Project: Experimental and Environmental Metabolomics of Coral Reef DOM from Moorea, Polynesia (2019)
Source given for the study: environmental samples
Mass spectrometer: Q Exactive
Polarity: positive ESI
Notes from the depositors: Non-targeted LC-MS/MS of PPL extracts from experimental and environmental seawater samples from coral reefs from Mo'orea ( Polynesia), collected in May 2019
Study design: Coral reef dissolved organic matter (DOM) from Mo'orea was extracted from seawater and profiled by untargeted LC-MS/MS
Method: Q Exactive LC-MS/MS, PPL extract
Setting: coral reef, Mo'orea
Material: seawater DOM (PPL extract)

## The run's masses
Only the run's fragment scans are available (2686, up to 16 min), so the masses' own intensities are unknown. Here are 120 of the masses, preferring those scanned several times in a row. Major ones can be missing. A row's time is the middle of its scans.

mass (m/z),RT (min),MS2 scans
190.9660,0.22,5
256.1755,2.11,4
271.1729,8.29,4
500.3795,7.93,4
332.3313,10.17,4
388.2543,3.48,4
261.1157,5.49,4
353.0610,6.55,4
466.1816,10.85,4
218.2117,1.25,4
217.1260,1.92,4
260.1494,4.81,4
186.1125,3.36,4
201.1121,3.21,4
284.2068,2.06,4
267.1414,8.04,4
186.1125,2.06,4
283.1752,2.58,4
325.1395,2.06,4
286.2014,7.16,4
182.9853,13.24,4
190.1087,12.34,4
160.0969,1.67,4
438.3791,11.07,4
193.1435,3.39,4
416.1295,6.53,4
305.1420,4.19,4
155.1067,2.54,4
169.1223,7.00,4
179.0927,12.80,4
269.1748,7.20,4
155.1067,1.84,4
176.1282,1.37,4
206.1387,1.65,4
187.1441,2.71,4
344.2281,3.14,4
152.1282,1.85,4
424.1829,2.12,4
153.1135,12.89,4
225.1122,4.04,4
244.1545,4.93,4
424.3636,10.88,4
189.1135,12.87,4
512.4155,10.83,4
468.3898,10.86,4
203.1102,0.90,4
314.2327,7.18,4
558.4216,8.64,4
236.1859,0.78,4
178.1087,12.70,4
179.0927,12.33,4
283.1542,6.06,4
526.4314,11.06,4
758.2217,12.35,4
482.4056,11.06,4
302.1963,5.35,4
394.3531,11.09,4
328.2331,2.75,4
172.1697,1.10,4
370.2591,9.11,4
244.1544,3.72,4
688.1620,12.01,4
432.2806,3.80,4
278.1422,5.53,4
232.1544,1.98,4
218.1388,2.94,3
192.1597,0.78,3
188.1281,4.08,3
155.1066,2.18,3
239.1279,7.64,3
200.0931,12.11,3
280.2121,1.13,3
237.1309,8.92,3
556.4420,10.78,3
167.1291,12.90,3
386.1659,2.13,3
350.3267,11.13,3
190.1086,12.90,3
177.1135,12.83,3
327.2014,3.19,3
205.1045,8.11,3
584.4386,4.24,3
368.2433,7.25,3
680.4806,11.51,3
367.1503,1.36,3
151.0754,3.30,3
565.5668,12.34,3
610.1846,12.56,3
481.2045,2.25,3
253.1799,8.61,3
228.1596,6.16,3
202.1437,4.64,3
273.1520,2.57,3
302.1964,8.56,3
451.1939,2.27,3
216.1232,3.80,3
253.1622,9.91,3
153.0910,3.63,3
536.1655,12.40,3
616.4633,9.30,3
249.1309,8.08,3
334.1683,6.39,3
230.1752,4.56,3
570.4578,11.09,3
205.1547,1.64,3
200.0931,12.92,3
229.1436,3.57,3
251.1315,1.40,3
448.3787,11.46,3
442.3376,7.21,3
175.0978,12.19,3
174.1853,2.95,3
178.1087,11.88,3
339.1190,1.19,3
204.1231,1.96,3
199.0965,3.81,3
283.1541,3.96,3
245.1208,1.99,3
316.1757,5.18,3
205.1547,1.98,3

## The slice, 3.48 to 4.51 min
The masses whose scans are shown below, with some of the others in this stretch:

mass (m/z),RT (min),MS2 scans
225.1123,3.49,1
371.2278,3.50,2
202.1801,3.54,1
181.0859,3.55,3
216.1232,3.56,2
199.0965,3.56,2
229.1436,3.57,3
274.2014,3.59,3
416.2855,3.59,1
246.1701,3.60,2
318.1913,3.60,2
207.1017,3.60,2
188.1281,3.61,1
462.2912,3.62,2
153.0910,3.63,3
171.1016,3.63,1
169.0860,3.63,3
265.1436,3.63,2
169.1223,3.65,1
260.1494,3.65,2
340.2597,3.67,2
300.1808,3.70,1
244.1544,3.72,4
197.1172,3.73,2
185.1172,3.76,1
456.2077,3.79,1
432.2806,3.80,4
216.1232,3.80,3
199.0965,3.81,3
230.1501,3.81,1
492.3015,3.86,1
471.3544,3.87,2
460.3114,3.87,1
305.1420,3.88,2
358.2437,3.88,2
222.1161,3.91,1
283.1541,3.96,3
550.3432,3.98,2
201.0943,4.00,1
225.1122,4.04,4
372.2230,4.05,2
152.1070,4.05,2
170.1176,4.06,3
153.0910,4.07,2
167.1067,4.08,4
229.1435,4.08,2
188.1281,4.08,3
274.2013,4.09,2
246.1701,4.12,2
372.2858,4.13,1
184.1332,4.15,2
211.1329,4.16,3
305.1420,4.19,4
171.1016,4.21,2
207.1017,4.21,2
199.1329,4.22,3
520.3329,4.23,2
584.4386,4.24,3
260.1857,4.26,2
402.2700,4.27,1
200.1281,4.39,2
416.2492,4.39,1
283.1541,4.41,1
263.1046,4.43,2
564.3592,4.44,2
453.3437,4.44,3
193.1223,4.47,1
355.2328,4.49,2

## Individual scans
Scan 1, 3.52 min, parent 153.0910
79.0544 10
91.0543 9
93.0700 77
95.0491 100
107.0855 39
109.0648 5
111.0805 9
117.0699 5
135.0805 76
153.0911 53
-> Ion formula C9H13O2+; adduct and structure open.
Fragment ions: 153.0911 C9H13O2+ precursor | 135.0805 C9H11O+ loss of H2O | 117.0699 C9H9+ loss of 2 H2O | 111.0805 C7H11O+ loss of C2H2O | 109.0648 C7H9O+ loss of C2H4O | 107.0855 C8H11+ loss of CH2O2 | 95.0491 C6H7O+ loss of C3H6O | 93.0700 C7H9+ loss of C2H4O2 | 91.0543 C7H7+ loss of C2H6O2 | 79.0544 C6H7+ loss of C3H6O2

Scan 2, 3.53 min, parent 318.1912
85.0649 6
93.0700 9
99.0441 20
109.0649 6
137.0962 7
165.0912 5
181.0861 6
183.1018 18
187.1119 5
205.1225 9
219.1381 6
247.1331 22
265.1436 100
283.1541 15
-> C15H28NO6+; most likely C15H24O6 as [M+NH4]+. No structure assigned.
Fragment ions: 283.1541 C15H23O5+ loss of H2O + NH3 | 265.1436 C15H21O4+ loss of 2 H2O + NH3 | 247.1331 C15H19O3+ | 219.1381 C14H19O2+ | 205.1225 C13H17O2+ | 187.1119 C13H15O+ | 183.1018 C10H15O3+ | 165.0912 C10H13O2+ | 137.0962 C9H13O+ | 109.0649 C7H9O+ | 99.0441 C5H7O2+ | 93.0700 C7H9+ | 85.0649 C5H9O+

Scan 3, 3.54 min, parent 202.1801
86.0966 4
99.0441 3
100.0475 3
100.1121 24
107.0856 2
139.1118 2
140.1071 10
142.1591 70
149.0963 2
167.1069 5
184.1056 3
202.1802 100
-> C11H24NO2+; most likely C11H23NO2 as [M+H]+. No structure assigned.
Fragment ions: 202.1802 C11H24NO2+ precursor | 142.1591 C9H20N+ loss of C2H4O2 | 140.1071 C8H14NO+ | 100.1121 C6H14N+ | 86.0966 C5H12N+

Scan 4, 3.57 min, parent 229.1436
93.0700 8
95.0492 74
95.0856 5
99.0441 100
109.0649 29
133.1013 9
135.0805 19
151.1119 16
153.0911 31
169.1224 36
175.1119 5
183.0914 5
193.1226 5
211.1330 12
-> C12H21O4+; most likely C12H20O4 as [M+H]+. No structure assigned.
Fragment ions: 211.1330 C12H19O3+ loss of H2O | 193.1226 C12H17O2+ loss of 2 H2O | 175.1119 C12H15O+ loss of 3 H2O | 169.1224 C10H17O2+ loss of C2H4O2 | 153.0911 C9H13O2+ loss of C3H8O2 | 151.1119 C10H15O+ loss of C2H6O3 | 135.0805 C9H11O+ | 133.1013 C10H13+ | 109.0649 C7H9O+ | 99.0441 C5H7O2+ | 95.0856 C7H11+ | 95.0492 C6H7O+ | 93.0700 C7H9+

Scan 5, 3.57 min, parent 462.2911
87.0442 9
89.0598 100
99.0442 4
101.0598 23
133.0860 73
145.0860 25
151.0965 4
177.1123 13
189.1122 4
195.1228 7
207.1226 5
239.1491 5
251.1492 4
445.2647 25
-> C19H44NO11+; most likely C19H40O11 as [M+NH4]+. No structure assigned.
Fragment ions: 445.2647 C19H41O11+ loss of NH3 | 239.1491 C10H23O6+ | 207.1226 C9H19O5+ | 195.1228 C8H19O5+ | 177.1123 C8H17O4+ | 151.0965 C6H15O4+ | 145.0860 C7H13O3+ | 133.0860 C6H13O3+ | 101.0598 C5H9O2+ | 89.0598 C4H9O2+ | 87.0442 C4H7O2+

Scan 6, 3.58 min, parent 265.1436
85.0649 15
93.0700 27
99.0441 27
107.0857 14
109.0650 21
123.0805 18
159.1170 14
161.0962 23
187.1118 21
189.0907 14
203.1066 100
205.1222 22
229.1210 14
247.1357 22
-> Ion formula C15H21O4+; adduct and structure open.
Fragment ions: 205.1222 C13H17O2+ loss of C2H4O2 | 203.1066 C13H15O2+ loss of C2H6O2 | 189.0907 C12H13O2+ loss of C3H8O2 | 187.1118 C13H15O+ loss of C2H6O3 | 161.0962 C11H13O+ | 159.1170 C12H15+ | 109.0650 C7H9O+ | 107.0857 C8H11+ | 99.0441 C5H7O2+ | 93.0700 C7H9+ | 85.0649 C5H9O+

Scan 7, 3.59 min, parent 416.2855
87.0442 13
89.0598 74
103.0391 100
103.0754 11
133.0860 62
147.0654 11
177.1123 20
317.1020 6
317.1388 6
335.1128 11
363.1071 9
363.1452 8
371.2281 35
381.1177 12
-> C18H42NO9+; most likely C18H38O9 as [M+NH4]+. No structure assigned. Class: Organooxygen compounds.
Fragment ions: 371.2281 C16H35O9+ loss of C2H7N | 177.1123 C8H17O4+ | 147.0654 C6H11O4+ | 133.0860 C6H13O3+ | 103.0754 C5H11O2+ | 103.0391 C4H7O3+ | 89.0598 C4H9O2+ | 87.0442 C4H7O2+

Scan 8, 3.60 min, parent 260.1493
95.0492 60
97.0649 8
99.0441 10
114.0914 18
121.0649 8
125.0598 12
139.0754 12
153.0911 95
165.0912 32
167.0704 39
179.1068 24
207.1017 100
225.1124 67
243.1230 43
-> Ion formula C12H22NO5+; adduct and structure open.
Fragment ions: 243.1230 C12H19O5+ loss of NH3 | 225.1124 C12H17O4+ loss of H2O + NH3 | 207.1017 C12H15O3+ loss of 2 H2O + NH3 | 179.1068 C11H15O2+ | 167.0704 C9H11O3+ | 165.0912 C10H13O2+ | 153.0911 C9H13O2+ | 139.0754 C8H11O2+ | 125.0598 C7H9O2+ | 121.0649 C8H9O+ | 99.0441 C5H7O2+ | 97.0649 C6H9O+ | 95.0492 C6H7O+

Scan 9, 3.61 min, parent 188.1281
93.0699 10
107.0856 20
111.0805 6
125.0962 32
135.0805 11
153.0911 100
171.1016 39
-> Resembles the [M+NH4]+ spectrum of gamma-Octanolactone (CCCCC1CCC(=O)O1, m/z 160.1332); the precursor differs by +CO. Ion C9H18NO3+, neutral C9H14O3. The formula is firmer than the structure.
Fragment ions: 171.1016 C9H15O3+ loss of NH3 | 153.0911 C9H13O2+ loss of H2O + NH3 | 135.0805 C9H11O+ loss of 2 H2O + NH3 | 125.0962 C8H13O+ loss of CH5NO2 | 111.0805 C7H11O+ loss of C2H7NO2 | 107.0856 C8H11+

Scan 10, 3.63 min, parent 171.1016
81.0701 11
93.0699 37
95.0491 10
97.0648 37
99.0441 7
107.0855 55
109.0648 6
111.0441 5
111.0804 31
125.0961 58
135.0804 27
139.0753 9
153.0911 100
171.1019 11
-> Elutes with scan 9, and together they fit one molecule, C9H14O3, as [M+NH4]+ there and [M+H]+ here. That would make the ion C9H15O3+.
Fragment ions: 171.1019 C9H15O3+ precursor | 153.0911 C9H13O2+ loss of H2O | 139.0753 C8H11O2+ loss of CH4O | 135.0804 C9H11O+ loss of 2 H2O | 125.0961 C8H13O+ loss of CH2O2 | 111.0804 C7H11O+ loss of C2H4O2 | 111.0441 C6H7O2+ loss of C3H8O | 109.0648 C7H9O+ loss of C2H6O2 | 107.0855 C8H11+ loss of CH2O2 + H2O | 99.0441 C5H7O2+ loss of C4H8O | 97.0648 C6H9O+ loss of C3H6O2 | 95.0491 C6H7O+ loss of C3H8O2 | 93.0699 C7H9+ loss of C2H6O3 | 81.0701 C6H9+ loss of C3H6O3

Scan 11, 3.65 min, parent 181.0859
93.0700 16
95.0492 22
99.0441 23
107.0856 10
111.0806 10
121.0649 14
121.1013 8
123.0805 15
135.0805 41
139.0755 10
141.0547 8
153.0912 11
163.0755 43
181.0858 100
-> Ion formula C10H13O3+; adduct and structure open.
Fragment ions: 181.0858 C10H13O3+ precursor | 163.0755 C10H11O2+ loss of H2O | 153.0912 C9H13O2+ loss of CO | 141.0547 C7H9O3+ loss of C3H4 | 139.0755 C8H11O2+ loss of C2H2O | 135.0805 C9H11O+ loss of CH2O2 | 121.0649 C8H9O+ loss of C2H4O2 | 111.0806 C7H11O+ loss of C3H2O2 | 107.0856 C8H11+ loss of C2H2O3 | 99.0441 C5H7O2+ loss of C5H6O | 95.0492 C6H7O+ loss of C4H6O2 | 93.0700 C7H9+ loss of C3H4O3

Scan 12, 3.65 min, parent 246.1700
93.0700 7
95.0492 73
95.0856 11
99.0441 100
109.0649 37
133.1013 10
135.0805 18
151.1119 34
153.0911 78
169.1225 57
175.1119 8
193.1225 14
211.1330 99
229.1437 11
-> Ion formula C12H24NO4+; adduct and structure open.
Fragment ions: 229.1437 C12H21O4+ loss of NH3 | 211.1330 C12H19O3+ loss of H2O + NH3 | 193.1225 C12H17O2+ loss of 2 H2O + NH3 | 175.1119 C12H15O+ | 169.1225 C10H17O2+ loss of C2H7NO2 | 153.0911 C9H13O2+ | 151.1119 C10H15O+ | 135.0805 C9H11O+ | 133.1013 C10H13+ | 109.0649 C7H9O+ | 99.0441 C5H7O2+ | 95.0856 C7H11+ | 95.0492 C6H7O+ | 93.0700 C7H9+

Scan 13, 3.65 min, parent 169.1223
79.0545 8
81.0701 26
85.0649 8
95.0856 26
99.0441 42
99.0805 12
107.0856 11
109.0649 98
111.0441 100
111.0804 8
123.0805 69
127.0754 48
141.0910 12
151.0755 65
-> Ion formula C10H17O2+; adduct and structure open.
Fragment ions: 141.0910 C8H13O2+ loss of C2H4 | 127.0754 C7H11O2+ loss of C3H6 | 111.0804 C7H11O+ loss of C3H6O | 111.0441 C6H7O2+ loss of C4H10 | 109.0649 C7H9O+ loss of C3H8O | 107.0856 C8H11+ loss of C2H6O2 | 99.0805 C6H11O+ loss of C4H6O | 99.0441 C5H7O2+ loss of C5H10 | 95.0856 C7H11+ loss of C3H6O2 | 85.0649 C5H9O+ loss of C5H8O | 81.0701 C6H9+ loss of C4H8O2 | 79.0545 C6H7+ loss of C4H10O2

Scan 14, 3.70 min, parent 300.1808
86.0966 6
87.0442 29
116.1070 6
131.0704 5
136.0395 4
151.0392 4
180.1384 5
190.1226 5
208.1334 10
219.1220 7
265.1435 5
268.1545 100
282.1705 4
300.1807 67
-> Ion formula C15H26NO5+; adduct and structure open.
Fragment ions: 300.1807 C15H26NO5+ precursor | 282.1705 C15H24NO4+ loss of H2O | 268.1545 C14H22NO4+ loss of CH4O | 265.1435 C15H21O4+ loss of H2O + NH3 | 219.1220 C10H19O5+ loss of C5H7N | 208.1334 C12H18NO2+ loss of C3H8O3 | 190.1226 C12H16NO+ | 180.1384 C11H18NO+ | 151.0392 C8H7O3+ | 136.0395 C7H6NO2+ | 131.0704 C6H11O3+ | 116.1070 C6H14NO+ | 87.0442 C4H7O2+ | 86.0966 C5H12N+

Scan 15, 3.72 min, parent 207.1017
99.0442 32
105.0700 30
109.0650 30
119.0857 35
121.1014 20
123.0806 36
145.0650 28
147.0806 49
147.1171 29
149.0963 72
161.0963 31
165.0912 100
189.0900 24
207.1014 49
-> Ion formula C12H15O3+; adduct and structure open.
Fragment ions: 207.1014 C12H15O3+ precursor | 165.0912 C10H13O2+ loss of C2H2O | 161.0963 C11H13O+ loss of CH2O2 | 149.0963 C10H13O+ loss of C2H2O2 | 147.0806 C10H11O+ loss of C2H4O2 | 145.0650 C10H9O+ loss of C2H6O2 | 119.0857 C9H11+ loss of C3H4O3 | 109.0650 C7H9O+ loss of C5H6O2 | 105.0700 C8H9+ | 99.0442 C5H7O2+

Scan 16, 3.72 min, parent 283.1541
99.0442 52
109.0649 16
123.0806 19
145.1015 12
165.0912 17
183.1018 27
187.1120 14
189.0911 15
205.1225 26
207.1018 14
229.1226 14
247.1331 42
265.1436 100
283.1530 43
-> Ion formula C15H23O5+; adduct and structure open.
Fragment ions: 283.1530 C15H23O5+ precursor | 265.1436 C15H21O4+ loss of H2O | 247.1331 C15H19O3+ loss of 2 H2O | 229.1226 C15H17O2+ loss of 3 H2O | 207.1018 C12H15O3+ loss of C3H8O2 | 205.1225 C13H17O2+ loss of C2H6O3 | 189.0911 C12H13O2+ | 187.1120 C13H15O+ | 183.1018 C10H15O3+ | 165.0912 C10H13O2+ | 145.1015 C11H13+ | 109.0649 C7H9O+ | 99.0442 C5H7O2+

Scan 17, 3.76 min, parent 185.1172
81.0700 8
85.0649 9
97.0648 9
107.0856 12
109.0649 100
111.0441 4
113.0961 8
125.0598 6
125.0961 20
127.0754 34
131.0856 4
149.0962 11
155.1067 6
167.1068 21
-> C10H17O3+; most likely C10H16O3 as [M+H]+. No structure assigned.
Fragment ions: 167.1068 C10H15O2+ loss of H2O | 155.1067 C9H15O2+ loss of CH2O | 149.0962 C10H13O+ loss of 2 H2O | 127.0754 C7H11O2+ loss of C3H6O | 125.0961 C8H13O+ loss of C2H4O2 | 125.0598 C7H9O2+ loss of C3H8O | 113.0961 C7H13O+ loss of C3H4O2 | 111.0441 C6H7O2+ loss of C4H10O | 109.0649 C7H9O+ loss of C3H8O2 | 107.0856 C8H11+ loss of C2H6O3 | 97.0648 C6H9O+ loss of C4H8O2 | 85.0649 C5H9O+ | 81.0700 C6H9+
Candidates for C10H16O3 [M+H]+, with the chance of each: 3-isopropenyl-6-oxoheptanoic acid, C=C(C)C(CCC(C)=O)CC(=O)O: 0.14 | something else: 0.86

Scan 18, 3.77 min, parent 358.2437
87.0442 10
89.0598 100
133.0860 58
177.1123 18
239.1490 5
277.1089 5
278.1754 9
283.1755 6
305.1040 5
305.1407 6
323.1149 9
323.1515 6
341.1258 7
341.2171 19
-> C15H36NO8+; most likely C15H32O8 as [M+NH4]+. No structure assigned. Class: Organooxygen compounds.
Fragment ions: 341.2171 C15H33O8+ loss of NH3 | 283.1755 C12H27O7+ loss of C3H9NO | 239.1490 C10H23O6+ | 177.1123 C8H17O4+ | 133.0860 C6H13O3+ | 89.0598 C4H9O2+ | 87.0442 C4H7O2+

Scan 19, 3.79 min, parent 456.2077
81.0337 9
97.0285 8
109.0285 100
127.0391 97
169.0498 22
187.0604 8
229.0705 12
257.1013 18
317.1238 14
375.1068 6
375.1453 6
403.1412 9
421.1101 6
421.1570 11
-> [M+NH4]+ of C18H30O12; a weak lead is CCC(=O)OC1C(OCC(O)C(O)CO)OC(COC(C)=O)C(O)C1OC(=O)CC or something close to it. Class: Saccharolipids.
Fragment ions: 229.0705 C10H13O6+ | 187.0604 C8H11O5+ | 169.0498 C8H9O4+ | 127.0391 C6H7O3+ | 109.0285 C6H5O2+ | 97.0285 C5H5O2+ | 81.0337 C5H5O+

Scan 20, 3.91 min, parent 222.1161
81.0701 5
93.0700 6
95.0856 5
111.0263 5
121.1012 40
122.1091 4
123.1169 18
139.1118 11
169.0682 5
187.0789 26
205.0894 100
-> Ion formula C9H20NO3S+; adduct and structure open.
Fragment ions: 205.0894 C9H17O3S+ loss of NH3 | 187.0789 C9H15O2S+ loss of H2O + NH3 | 169.0682 C9H13OS+ loss of 2 H2O + NH3 | 139.1118 C9H15O+ | 123.1169 C9H15+ | 111.0263 C6H7S+ | 95.0856 C7H11+ | 93.0700 C7H9+ | 81.0701 C6H9+

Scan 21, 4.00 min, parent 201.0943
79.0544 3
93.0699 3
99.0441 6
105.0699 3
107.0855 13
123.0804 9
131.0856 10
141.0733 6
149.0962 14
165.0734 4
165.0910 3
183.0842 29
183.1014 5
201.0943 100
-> C10H17O2S+; most likely C10H16O2S as [M+H]+. No structure assigned.
Fragment ions: 201.0943 C10H17O2S+ precursor | 183.0842 C10H15OS+ loss of H2O | 165.0910 C10H13O2+ | 165.0734 C10H13S+ loss of 2 H2O | 149.0962 C10H13O+ | 141.0733 C8H13S+ loss of C2H4O2 | 131.0856 C10H11+ | 107.0855 C8H11+ loss of C2H6O2S | 105.0699 C8H9+ | 99.0441 C5H7O2+ | 93.0699 C7H9+ | 79.0544 C6H7+

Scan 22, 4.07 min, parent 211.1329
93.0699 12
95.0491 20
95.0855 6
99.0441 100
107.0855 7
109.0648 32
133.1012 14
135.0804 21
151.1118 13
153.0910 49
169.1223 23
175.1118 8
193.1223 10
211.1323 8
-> Ion formula C12H19O3+; adduct and structure open.
Fragment ions: 211.1323 C12H19O3+ precursor | 193.1223 C12H17O2+ loss of H2O | 175.1118 C12H15O+ loss of 2 H2O | 169.1223 C10H17O2+ loss of C2H2O | 153.0910 C9H13O2+ loss of C3H6O | 151.1118 C10H15O+ loss of C2H4O2 | 135.0804 C9H11O+ loss of C3H8O2 | 133.1012 C10H13+ loss of C2H6O3 | 109.0648 C7H9O+ | 107.0855 C8H11+ | 99.0441 C5H7O2+ | 95.0855 C7H11+ | 95.0491 C6H7O+ | 93.0699 C7H9+

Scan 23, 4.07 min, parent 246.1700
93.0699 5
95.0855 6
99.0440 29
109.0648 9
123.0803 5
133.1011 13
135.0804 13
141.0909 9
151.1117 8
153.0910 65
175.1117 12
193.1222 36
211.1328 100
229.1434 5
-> C12H24NO4+; most likely C12H20O4 as [M+NH4]+. No structure assigned.
Fragment ions: 229.1434 C12H21O4+ loss of NH3 | 211.1328 C12H19O3+ loss of H2O + NH3 | 193.1222 C12H17O2+ loss of 2 H2O + NH3 | 175.1117 C12H15O+ | 153.0910 C9H13O2+ | 151.1117 C10H15O+ | 141.0909 C8H13O2+ | 135.0804 C9H11O+ | 133.1011 C10H13+ | 109.0648 C7H9O+ | 99.0440 C5H7O2+ | 95.0855 C7H11+ | 93.0699 C7H9+

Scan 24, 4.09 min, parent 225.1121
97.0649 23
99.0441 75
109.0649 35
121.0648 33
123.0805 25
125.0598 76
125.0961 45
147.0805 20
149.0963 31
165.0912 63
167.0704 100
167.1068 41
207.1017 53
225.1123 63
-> Ion formula C12H17O4+; adduct and structure open.
Fragment ions: 225.1123 C12H17O4+ precursor | 207.1017 C12H15O3+ loss of H2O | 167.1068 C10H15O2+ loss of C2H2O2 | 167.0704 C9H11O3+ loss of C3H6O | 165.0912 C10H13O2+ loss of C2H4O2 | 149.0963 C10H13O+ loss of C2H4O3 | 147.0805 C10H11O+ loss of C2H6O3 | 125.0961 C8H13O+ | 125.0598 C7H9O2+ | 121.0648 C8H9O+ | 109.0649 C7H9O+ | 99.0441 C5H7O2+ | 97.0649 C6H9O+

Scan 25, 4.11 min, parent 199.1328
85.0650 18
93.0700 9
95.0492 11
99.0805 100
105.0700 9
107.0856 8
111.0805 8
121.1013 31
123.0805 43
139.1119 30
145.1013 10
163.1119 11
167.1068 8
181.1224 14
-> C11H19O3+; most likely C11H18O3 as [M+H]+. No structure assigned.
Fragment ions: 181.1224 C11H17O2+ loss of H2O | 167.1068 C10H15O2+ loss of CH4O | 163.1119 C11H15O+ loss of 2 H2O | 145.1013 C11H13+ loss of 3 H2O | 139.1119 C9H15O+ loss of C2H4O2 | 111.0805 C7H11O+ loss of C4H8O2 | 107.0856 C8H11+ loss of C3H8O3 | 105.0700 C8H9+ | 99.0805 C6H11O+ | 95.0492 C6H7O+ | 93.0700 C7H9+ | 85.0650 C5H9O+

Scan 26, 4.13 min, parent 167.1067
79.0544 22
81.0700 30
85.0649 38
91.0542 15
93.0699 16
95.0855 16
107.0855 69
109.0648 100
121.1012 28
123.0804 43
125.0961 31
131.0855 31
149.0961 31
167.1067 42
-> Ion formula C10H15O2+; adduct and structure open.
Fragment ions: 167.1067 C10H15O2+ precursor | 149.0961 C10H13O+ loss of H2O | 131.0855 C10H11+ loss of 2 H2O | 125.0961 C8H13O+ loss of C2H2O | 109.0648 C7H9O+ loss of C3H6O | 107.0855 C8H11+ loss of C2H4O2 | 95.0855 C7H11+ loss of C3H4O2 | 93.0699 C7H9+ loss of C3H6O2 | 91.0542 C7H7+ loss of C3H8O2 | 85.0649 C5H9O+ loss of C5H6O | 81.0700 C6H9+ loss of C4H6O2 | 79.0544 C6H7+ loss of C4H8O2

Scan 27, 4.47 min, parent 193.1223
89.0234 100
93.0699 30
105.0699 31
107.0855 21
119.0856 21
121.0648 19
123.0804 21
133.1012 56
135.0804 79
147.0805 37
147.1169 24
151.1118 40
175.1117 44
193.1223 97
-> Ion formula C12H17O2+; adduct and structure open.
Fragment ions: 193.1223 C12H17O2+ precursor | 175.1117 C12H15O+ loss of H2O | 151.1118 C10H15O+ loss of C2H2O | 147.1169 C11H15+ loss of CH2O2 | 147.0805 C10H11O+ loss of C2H6O | 135.0804 C9H11O+ loss of C3H6O | 133.1012 C10H13+ loss of C2H4O2 | 121.0648 C8H9O+ loss of C4H8O | 119.0856 C9H11+ loss of C3H6O2 | 107.0855 C8H11+ loss of C4H6O2 | 105.0699 C8H9+ loss of C4H8O2 | 93.0699 C7H9+

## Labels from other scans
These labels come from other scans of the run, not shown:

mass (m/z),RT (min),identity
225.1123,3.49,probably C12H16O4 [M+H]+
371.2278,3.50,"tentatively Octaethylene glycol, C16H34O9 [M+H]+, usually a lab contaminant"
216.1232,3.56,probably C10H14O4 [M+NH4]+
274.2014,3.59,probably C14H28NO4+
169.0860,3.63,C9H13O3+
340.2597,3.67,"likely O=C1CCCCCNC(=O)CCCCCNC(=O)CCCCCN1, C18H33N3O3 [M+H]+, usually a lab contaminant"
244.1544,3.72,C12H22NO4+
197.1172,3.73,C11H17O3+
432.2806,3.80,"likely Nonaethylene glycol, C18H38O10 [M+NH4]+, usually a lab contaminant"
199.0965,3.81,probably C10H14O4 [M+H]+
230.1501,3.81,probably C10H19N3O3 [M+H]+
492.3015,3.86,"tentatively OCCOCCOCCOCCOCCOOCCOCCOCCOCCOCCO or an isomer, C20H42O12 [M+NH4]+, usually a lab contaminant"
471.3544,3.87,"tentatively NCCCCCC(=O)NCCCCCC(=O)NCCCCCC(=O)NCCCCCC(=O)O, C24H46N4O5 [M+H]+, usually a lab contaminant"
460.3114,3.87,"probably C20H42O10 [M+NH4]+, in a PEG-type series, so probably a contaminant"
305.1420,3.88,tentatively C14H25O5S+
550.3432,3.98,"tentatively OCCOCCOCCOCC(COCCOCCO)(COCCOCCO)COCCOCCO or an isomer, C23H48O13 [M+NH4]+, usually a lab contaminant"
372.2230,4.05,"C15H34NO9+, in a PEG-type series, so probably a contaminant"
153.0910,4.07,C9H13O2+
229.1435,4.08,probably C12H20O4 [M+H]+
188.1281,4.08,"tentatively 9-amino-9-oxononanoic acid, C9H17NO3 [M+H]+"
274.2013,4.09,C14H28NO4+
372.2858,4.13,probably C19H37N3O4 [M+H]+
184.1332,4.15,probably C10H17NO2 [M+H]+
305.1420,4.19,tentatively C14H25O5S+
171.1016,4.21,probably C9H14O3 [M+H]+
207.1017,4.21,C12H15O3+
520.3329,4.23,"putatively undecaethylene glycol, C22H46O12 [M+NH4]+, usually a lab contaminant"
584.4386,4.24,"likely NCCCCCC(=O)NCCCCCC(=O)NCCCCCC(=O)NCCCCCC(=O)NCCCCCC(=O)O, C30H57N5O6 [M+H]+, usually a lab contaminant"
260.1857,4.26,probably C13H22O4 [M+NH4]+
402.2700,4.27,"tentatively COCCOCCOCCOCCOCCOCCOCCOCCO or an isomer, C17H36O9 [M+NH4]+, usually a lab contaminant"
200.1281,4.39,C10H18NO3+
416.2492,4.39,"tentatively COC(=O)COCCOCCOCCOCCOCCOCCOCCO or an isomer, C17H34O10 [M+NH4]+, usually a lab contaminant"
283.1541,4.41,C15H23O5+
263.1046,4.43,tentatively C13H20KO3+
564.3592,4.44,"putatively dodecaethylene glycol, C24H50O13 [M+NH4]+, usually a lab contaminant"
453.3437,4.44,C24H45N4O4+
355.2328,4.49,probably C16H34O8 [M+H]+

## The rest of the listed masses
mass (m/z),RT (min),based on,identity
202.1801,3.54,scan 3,probably C11H23NO2 [M+H]+
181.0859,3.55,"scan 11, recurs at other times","C10H13O3+ (perhaps background, or a peak's tail)"
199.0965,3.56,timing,probably [M+H]+ of the molecule that gives 216.1232 (C10H14O4)
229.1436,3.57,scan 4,probably C12H20O4 [M+H]+
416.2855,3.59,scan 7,"probably C18H38O9 [M+NH4]+, in a PEG-type series, so probably a contaminant"
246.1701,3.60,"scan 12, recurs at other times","C12H24NO4+ (perhaps background, or a peak's tail)"
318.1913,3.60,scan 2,probably C15H24O6 [M+NH4]+
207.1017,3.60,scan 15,C12H15O3+
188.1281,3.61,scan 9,probably C9H14O3 [M+NH4]+
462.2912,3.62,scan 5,"probably C19H40O11 [M+NH4]+, in a PEG-type series, so probably a contaminant"
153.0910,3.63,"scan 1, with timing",probably [M+H-H2O]+ of the molecule that gives 188.1281 (C9H14O3)
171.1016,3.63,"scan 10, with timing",probably [M+H]+ of the molecule that gives 188.1281 (C9H14O3)
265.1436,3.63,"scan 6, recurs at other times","C15H21O4+ (perhaps background, or a peak's tail)"
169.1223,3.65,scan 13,C10H17O2+
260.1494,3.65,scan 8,C12H22NO5+
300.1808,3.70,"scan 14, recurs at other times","C15H26NO5+ (perhaps background, or a peak's tail)"
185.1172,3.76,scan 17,probably C10H16O3 [M+H]+
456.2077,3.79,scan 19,"tentatively CCC(=O)OC1C(OCC(O)C(O)CO)OC(COC(C)=O)C(O)C1OC(=O)CC or an isomer, C18H30O12 [M+NH4]+"
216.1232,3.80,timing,probably [M+NH4]+ of the molecule that gives 199.0965 (C10H14O4)
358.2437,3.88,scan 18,probably C15H32O8 [M+NH4]+
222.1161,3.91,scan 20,C9H20NO3S+
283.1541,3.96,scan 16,C15H23O5+
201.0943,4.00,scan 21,probably C10H16O2S [M+H]+
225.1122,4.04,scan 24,C12H17O4+
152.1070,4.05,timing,probably [M+H-2H2O]+ of the molecule that gives 188.1281 (tentatively 9-amino-9-oxononanoic acid)
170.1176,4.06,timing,probably [M+H-H2O]+ of the molecule that gives 188.1281 (tentatively 9-amino-9-oxononanoic acid)
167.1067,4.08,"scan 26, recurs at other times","C10H15O2+ (perhaps background, or a peak's tail)"
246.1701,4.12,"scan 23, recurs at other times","probably C12H20O4 [M+NH4]+ (perhaps background, or a peak's tail)"
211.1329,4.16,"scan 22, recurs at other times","C12H19O3+ (perhaps background, or a peak's tail)"
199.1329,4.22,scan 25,probably C11H18O3 [M+H]+
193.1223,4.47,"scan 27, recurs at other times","C12H17O2+ (perhaps background, or a peak's tail)"

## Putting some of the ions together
- At 3.56 min, 2 masses probably come from one molecule, C10H14O4: 216.1232 [M+NH4]+ and 199.0965 [M+H]+.
- At 3.61 min, 3 masses probably come from one molecule, C9H14O3: 188.1281 [M+NH4]+, 171.1016 [M+H]+ and 153.0910 [M+H-H2O]+.
- At 3.81 min, 2 masses probably come from one molecule, C10H14O4: 199.0965 [M+H]+ and 216.1232 [M+NH4]+.
- At 4.08 min, 3 masses probably come from one molecule, tentatively 9-amino-9-oxononanoic acid (C9H17NO3): 188.1281 [M+H]+, 170.1176 [M+H-H2O]+ and 152.1070 [M+H-2H2O]+.